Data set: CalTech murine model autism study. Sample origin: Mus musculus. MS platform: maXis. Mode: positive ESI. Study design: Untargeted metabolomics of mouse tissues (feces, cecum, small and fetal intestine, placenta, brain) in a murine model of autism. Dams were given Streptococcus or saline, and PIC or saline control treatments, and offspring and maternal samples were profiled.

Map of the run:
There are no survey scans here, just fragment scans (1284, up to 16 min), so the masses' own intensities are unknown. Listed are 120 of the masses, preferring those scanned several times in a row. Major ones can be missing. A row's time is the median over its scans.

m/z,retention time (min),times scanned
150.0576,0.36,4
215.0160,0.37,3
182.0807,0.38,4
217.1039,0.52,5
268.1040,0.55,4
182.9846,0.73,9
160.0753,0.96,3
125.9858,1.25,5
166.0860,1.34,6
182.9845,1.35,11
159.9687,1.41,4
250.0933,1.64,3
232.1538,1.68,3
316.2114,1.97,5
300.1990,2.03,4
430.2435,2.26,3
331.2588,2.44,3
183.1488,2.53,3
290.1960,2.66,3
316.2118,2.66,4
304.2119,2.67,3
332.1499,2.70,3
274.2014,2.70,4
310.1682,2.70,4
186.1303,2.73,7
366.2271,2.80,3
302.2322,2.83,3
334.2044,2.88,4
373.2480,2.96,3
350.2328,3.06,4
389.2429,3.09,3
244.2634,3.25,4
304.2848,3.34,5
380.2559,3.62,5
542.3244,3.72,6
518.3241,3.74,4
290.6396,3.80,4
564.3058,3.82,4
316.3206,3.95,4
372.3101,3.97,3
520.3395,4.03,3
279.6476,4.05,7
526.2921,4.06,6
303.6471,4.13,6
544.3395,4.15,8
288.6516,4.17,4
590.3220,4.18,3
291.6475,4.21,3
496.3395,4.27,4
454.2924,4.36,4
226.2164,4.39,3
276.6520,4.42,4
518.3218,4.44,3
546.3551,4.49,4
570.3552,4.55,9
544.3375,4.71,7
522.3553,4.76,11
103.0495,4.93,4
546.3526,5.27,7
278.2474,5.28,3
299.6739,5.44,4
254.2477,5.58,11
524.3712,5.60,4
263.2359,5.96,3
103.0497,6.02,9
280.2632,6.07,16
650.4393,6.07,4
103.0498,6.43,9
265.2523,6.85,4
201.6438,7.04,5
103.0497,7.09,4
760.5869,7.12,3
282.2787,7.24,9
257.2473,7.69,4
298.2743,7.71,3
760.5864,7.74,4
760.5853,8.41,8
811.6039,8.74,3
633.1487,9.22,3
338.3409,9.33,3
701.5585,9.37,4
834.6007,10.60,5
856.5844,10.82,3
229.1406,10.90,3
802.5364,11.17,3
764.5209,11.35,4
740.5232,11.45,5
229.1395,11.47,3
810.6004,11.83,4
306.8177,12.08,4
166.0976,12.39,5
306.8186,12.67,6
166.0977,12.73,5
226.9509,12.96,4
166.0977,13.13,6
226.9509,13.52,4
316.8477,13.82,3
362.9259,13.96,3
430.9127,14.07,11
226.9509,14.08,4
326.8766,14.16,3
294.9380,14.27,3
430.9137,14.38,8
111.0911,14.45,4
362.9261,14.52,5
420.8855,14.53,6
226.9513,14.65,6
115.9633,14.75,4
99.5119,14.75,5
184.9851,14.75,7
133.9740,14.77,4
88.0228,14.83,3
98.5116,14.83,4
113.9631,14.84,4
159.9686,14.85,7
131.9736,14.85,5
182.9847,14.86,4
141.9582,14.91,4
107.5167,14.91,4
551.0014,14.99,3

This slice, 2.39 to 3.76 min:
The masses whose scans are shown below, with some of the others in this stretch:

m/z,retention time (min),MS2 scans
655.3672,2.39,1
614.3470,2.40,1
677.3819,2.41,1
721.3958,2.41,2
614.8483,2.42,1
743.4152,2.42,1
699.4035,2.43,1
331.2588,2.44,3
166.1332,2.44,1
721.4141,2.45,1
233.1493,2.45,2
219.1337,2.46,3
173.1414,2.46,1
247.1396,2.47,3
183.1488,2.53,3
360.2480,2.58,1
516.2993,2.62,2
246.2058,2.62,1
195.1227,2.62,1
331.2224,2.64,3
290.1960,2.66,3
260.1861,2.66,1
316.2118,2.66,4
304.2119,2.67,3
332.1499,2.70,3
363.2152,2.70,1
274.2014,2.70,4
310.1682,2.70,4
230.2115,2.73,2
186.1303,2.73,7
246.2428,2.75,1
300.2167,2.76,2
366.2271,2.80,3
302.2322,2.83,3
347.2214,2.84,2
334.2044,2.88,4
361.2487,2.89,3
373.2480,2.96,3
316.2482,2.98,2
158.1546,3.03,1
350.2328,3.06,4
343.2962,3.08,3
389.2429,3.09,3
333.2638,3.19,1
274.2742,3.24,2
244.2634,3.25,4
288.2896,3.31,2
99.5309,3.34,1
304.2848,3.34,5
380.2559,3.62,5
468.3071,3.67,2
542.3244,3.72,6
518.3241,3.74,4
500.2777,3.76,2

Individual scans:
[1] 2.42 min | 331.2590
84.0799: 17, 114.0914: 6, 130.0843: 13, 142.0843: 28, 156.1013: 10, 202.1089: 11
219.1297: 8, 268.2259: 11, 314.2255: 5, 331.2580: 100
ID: Best ion formula, uncertain: C17H35N2O4+. This scan alone may not settle the call. (p = 0.75)

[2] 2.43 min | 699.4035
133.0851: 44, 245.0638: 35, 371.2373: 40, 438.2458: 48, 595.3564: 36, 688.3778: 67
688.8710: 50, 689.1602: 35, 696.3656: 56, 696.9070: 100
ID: No annotation.

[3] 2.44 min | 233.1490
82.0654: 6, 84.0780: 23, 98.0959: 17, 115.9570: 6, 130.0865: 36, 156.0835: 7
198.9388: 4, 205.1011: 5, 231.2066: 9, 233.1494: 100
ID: C10H21N2O4+; most likely C10H20N2O4 as [M+H]+. No structure assigned. (p = 0.74). Class: Carboxylic acids and derivatives.
Ranked candidates for C10H20N2O4 [M+H]+: Ethylenediamine-N,N'-di-a-butyric acid, CCC(NCCNC(CC)C(=O)O)C(=O)O, p=42% | something else, p=58%

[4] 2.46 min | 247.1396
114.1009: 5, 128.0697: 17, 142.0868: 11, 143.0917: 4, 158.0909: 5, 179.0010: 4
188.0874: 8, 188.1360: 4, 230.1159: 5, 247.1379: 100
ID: C9H19N4O4+; most likely C9H18N4O4 as [M+H]+. No structure assigned. (p = 0.84). Class: Carboxylic acids and derivatives.
Ranked candidates for C9H18N4O4 [M+H]+: 5-carbamimidamido-2-(2-carboxyethylamino)pentanoic acid, N=C(N)NCCCC(NCCC(=O)O)C(=O)O, p=9% | Octopine, CC(NC(CCCNC(=N)N)C(=O)O)C(=O)O, p=8% | NC(N)=NCCCC(NCC(=O)CO)C(=O)O (in silico), p=4% | COC(=O)CNC(CCCN=C(N)N)C(=O)O (in silico), p=3% | something else, p=76%

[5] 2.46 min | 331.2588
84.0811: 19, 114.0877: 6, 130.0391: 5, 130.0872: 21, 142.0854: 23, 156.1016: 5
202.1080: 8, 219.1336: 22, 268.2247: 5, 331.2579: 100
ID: Ion formula C17H35N2O4+; adduct and structure open. This scan alone may not settle the call.

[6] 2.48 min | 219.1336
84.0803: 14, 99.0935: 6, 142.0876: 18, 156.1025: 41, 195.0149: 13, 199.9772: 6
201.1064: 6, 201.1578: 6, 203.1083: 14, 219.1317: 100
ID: C9H19N2O4+; most likely C9H18N2O4 as [M+H]+. No structure assigned.

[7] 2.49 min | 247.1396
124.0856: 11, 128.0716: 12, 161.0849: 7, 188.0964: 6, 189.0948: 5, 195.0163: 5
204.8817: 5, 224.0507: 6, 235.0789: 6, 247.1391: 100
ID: Ion formula C9H19N4O4+; adduct and structure open. This scan alone may not settle the call.

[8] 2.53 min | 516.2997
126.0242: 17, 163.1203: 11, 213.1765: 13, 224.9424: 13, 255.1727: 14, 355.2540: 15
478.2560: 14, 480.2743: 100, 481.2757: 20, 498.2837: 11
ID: Ion formula C26H46NO7S+; adduct and structure open. (p = 0.99) Class: Steroids and steroid derivatives.

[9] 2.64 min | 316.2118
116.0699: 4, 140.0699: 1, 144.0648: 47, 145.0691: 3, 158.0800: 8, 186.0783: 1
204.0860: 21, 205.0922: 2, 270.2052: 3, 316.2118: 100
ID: C16H30NO5+; most likely C16H29NO5 as [M+H]+. No structure assigned. (p = 0.99) Class: Carboxylic acids and derivatives.

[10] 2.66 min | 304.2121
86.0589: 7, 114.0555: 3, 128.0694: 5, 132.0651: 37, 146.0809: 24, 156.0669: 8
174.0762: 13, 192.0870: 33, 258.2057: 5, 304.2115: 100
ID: C15H30NO5+; most likely C15H29NO5 as [M+H]+. No structure assigned. (p = 0.97) Class: Carboxylic acids and derivatives.

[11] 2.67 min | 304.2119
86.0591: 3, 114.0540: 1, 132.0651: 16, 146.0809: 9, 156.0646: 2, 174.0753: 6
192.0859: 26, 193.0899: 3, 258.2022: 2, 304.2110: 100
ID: C15H30NO5+; most likely C15H29NO5 as [M+H]+. No structure assigned. (p = 1.00) Class: Carboxylic acids and derivatives.

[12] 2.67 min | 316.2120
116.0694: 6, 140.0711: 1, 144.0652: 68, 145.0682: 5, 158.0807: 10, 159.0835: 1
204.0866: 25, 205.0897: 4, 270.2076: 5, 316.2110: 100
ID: C16H30NO5+; most likely C16H29NO5 as [M+H]+. No structure assigned. (p = 0.99) Class: Carboxylic acids and derivatives.

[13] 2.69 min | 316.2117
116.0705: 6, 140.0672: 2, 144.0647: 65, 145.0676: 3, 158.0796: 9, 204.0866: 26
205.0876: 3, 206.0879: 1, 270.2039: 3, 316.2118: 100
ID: C16H30NO5+; most likely C16H29NO5 as [M+H]+. No structure assigned. (p = 0.99) Class: Carboxylic acids and derivatives.

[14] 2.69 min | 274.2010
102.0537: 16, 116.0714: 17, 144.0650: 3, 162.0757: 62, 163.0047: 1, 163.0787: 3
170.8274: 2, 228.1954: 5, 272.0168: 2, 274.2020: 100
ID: C14H28NO4+; most likely C14H27NO4 as [M+H]+. No structure assigned. (p = 0.95) Class: Carboxylic acids and derivatives.

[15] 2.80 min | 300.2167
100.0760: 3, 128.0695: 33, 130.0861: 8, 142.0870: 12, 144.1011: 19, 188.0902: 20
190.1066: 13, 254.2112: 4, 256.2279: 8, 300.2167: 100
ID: Ion formula C16H30NO4+; adduct and structure open. (p = 0.99) Class: Carboxylic acids and derivatives.

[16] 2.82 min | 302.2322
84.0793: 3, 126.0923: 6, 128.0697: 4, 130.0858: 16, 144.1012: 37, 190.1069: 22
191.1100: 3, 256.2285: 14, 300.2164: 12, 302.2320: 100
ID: Ion formula C16H32NO4+; adduct and structure open. (p = 0.97) Class: Carboxylic acids and derivatives.

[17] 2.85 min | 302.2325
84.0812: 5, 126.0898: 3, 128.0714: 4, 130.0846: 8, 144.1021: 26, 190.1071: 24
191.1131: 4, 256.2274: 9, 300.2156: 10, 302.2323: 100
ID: Ion formula C16H32NO4+; adduct and structure open. (p = 0.97) Class: Carboxylic acids and derivatives.

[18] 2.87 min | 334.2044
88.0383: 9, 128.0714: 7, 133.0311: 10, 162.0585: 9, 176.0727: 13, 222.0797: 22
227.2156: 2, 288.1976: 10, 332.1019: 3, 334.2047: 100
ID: C16H32NO4S+; most likely C16H31NO4S as [M+H]+. No structure assigned. (p = 0.94) Class: Carboxylic acids and derivatives.

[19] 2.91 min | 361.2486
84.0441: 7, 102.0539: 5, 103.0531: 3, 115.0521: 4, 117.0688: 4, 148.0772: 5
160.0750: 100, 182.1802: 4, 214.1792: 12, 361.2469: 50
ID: C21H33N2O3+; most likely C21H32N2O3 as [M+H]+. No structure assigned. (p = 0.94). Class: Indoles and derivatives.
Ranked candidates for C21H32N2O3 [M+H]+: CCCCCCCCOC(=O)CCNCCc1c[nH]c2ccc(O)cc12 (in silico), p=9% | CCCCC(CC)COC(=O)CCNCCc1c[nH]c2ccc(O)cc12 (in silico), p=8% | something else, p=83%

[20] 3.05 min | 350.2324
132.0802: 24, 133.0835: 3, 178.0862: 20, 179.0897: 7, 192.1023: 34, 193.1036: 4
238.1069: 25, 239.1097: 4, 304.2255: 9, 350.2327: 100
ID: C20H32NO4+; most likely C20H31NO4 as [M+H]+. No structure assigned. (p = 0.95). Class: Carboxylic acids and derivatives.
Ranked candidates for C20H31NO4 [M+H]+: CCCCC(CC)COC(=O)CCNC(Cc1ccccc1)C(=O)O (in silico), p=16% | something else, p=84%

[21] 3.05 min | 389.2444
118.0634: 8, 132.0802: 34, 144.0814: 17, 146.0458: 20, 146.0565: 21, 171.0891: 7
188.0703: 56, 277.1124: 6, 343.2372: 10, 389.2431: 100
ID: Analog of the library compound (CCCCCCCCCNC(Cc1c[nH]c2ccccc12)C(=O)O); mass difference +58.0055, +C2H2O2. 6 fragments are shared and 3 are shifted. Likely C22H32N2O4, observed as [M+H]+. The scaffold is a hypothesis.

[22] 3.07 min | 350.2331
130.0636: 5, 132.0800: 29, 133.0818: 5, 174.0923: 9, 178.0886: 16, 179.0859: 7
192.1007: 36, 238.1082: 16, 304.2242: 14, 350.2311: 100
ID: C20H32NO4+; most likely C20H31NO4 as [M+H]+. No structure assigned. (p = 0.92). Class: Carboxylic acids and derivatives.
Ranked candidates for C20H31NO4 [M+H]+: CCCCC(CC)COC(=O)CCNC(Cc1ccccc1)C(=O)O (in silico), p=16% | something else, p=84%

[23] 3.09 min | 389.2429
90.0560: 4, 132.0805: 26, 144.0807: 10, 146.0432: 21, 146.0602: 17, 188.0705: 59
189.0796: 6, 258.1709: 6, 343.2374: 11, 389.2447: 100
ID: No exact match. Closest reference: a known compound, CCCCCCCCCNC(Cc1c[nH]c2ccccc12)C(=O)O ([M+H]+ 331.2380), shifted by +58.0055 (+C2H2O2). 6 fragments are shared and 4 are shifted. That gives C22H32N2O4 ([M+H]+). The formula is firmer than the structure.

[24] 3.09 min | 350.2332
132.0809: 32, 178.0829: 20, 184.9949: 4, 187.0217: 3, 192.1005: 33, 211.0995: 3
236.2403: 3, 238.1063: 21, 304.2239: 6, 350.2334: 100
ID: C20H32NO4+; most likely C20H31NO4 as [M+H]+. No structure assigned. (p = 0.93). Class: Carboxylic acids and derivatives.
Ranked candidates for C20H31NO4 [M+H]+: CCCCC(CC)COC(=O)CCNC(Cc1ccccc1)C(=O)O (in silico), p=16% | something else, p=84%

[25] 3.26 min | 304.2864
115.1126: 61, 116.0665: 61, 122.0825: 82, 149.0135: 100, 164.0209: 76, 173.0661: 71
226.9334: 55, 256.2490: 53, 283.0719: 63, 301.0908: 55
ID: Best ion formula, uncertain: C17H38NO3+. This scan alone may not settle the call.

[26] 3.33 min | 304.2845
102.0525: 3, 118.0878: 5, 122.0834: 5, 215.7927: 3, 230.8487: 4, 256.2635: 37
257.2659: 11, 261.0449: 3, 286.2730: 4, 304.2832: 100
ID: Losses from the precursor: H2O to 286.2730. Best ion formula, uncertain: C17H38NO3+. (p = 0.83)

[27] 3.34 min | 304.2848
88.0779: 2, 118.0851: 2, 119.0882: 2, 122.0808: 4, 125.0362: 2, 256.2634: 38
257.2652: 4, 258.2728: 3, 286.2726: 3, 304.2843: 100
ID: Best ion formula, uncertain: C17H38NO3+. This scan alone may not settle the call. (p = 0.80)

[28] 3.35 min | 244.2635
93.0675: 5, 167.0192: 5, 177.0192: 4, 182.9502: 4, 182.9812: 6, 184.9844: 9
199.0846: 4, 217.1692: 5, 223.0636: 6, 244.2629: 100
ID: Best ion formula, uncertain: C15H34NO+.

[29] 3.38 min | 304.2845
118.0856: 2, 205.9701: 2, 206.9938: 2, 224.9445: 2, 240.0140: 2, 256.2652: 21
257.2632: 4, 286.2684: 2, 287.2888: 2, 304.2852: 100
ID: Best ion formula, uncertain: C17H38NO3+.

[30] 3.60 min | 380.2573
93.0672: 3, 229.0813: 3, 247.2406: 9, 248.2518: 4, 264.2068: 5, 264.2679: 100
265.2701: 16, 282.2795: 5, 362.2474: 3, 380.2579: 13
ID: Ion formula C18H39NO5P+; adduct and structure open.

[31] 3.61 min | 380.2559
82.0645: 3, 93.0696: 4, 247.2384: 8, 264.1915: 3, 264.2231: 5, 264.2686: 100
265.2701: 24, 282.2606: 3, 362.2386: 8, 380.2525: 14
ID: Ion formula C18H39NO5P+; adduct and structure open. Much of the strong signal is not assigned to this ion.

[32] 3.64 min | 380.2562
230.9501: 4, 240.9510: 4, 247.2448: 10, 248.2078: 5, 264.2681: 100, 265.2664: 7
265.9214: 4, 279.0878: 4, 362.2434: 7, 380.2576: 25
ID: Ion formula C18H39NO5P+; adduct and structure open.

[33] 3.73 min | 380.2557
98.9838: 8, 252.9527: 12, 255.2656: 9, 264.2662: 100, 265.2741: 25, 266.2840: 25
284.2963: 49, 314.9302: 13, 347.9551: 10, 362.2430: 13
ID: Losses from the precursor: H2O to 362.2430. Ion formula C18H39NO5P+; adduct and structure open.

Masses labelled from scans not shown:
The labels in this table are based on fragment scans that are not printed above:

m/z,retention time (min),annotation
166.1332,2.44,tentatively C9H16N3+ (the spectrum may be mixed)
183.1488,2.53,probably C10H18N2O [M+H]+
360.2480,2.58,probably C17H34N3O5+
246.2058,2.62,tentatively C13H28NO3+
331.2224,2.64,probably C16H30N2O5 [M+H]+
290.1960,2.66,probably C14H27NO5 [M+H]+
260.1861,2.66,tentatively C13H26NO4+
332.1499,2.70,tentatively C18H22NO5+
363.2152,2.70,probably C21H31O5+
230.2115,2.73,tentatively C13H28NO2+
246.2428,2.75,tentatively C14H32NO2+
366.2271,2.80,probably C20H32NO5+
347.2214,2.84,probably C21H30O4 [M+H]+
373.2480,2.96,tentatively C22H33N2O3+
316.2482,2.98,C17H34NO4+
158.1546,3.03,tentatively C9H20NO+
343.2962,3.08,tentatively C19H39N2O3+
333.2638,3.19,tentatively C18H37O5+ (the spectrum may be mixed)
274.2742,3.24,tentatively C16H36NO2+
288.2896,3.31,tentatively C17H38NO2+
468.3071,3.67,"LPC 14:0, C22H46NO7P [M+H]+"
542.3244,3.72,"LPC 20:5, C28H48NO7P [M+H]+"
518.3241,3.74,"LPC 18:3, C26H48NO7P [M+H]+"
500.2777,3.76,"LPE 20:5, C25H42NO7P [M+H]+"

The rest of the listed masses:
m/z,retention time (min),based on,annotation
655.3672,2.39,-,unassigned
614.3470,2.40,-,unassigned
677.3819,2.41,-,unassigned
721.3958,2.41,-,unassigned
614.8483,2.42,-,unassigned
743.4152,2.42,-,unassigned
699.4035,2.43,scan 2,unassigned
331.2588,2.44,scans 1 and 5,tentatively C17H35N2O4+
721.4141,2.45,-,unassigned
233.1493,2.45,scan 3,probably C10H20N2O4 [M+H]+
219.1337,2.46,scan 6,probably C9H18N2O4 [M+H]+
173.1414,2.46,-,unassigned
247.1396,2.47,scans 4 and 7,probably C9H18N4O4 [M+H]+
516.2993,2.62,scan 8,C26H46NO7S+
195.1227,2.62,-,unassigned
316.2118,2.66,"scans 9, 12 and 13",probably C16H29NO5 [M+H]+
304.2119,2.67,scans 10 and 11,probably C15H29NO5 [M+H]+
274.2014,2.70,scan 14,probably C14H27NO4 [M+H]+
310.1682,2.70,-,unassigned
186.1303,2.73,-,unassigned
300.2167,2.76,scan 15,C16H30NO4+
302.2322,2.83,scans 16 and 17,C16H32NO4+
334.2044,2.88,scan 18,probably C16H31NO4S [M+H]+
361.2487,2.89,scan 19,probably C21H32N2O3 [M+H]+
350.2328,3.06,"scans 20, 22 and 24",probably C20H31NO4 [M+H]+
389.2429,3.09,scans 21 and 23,probably C22H32N2O4 [M+H]+
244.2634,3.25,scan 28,tentatively C15H34NO+
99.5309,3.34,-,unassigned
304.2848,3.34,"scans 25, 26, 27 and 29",tentatively C17H38NO3+
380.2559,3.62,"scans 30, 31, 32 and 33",probably C18H39NO5P+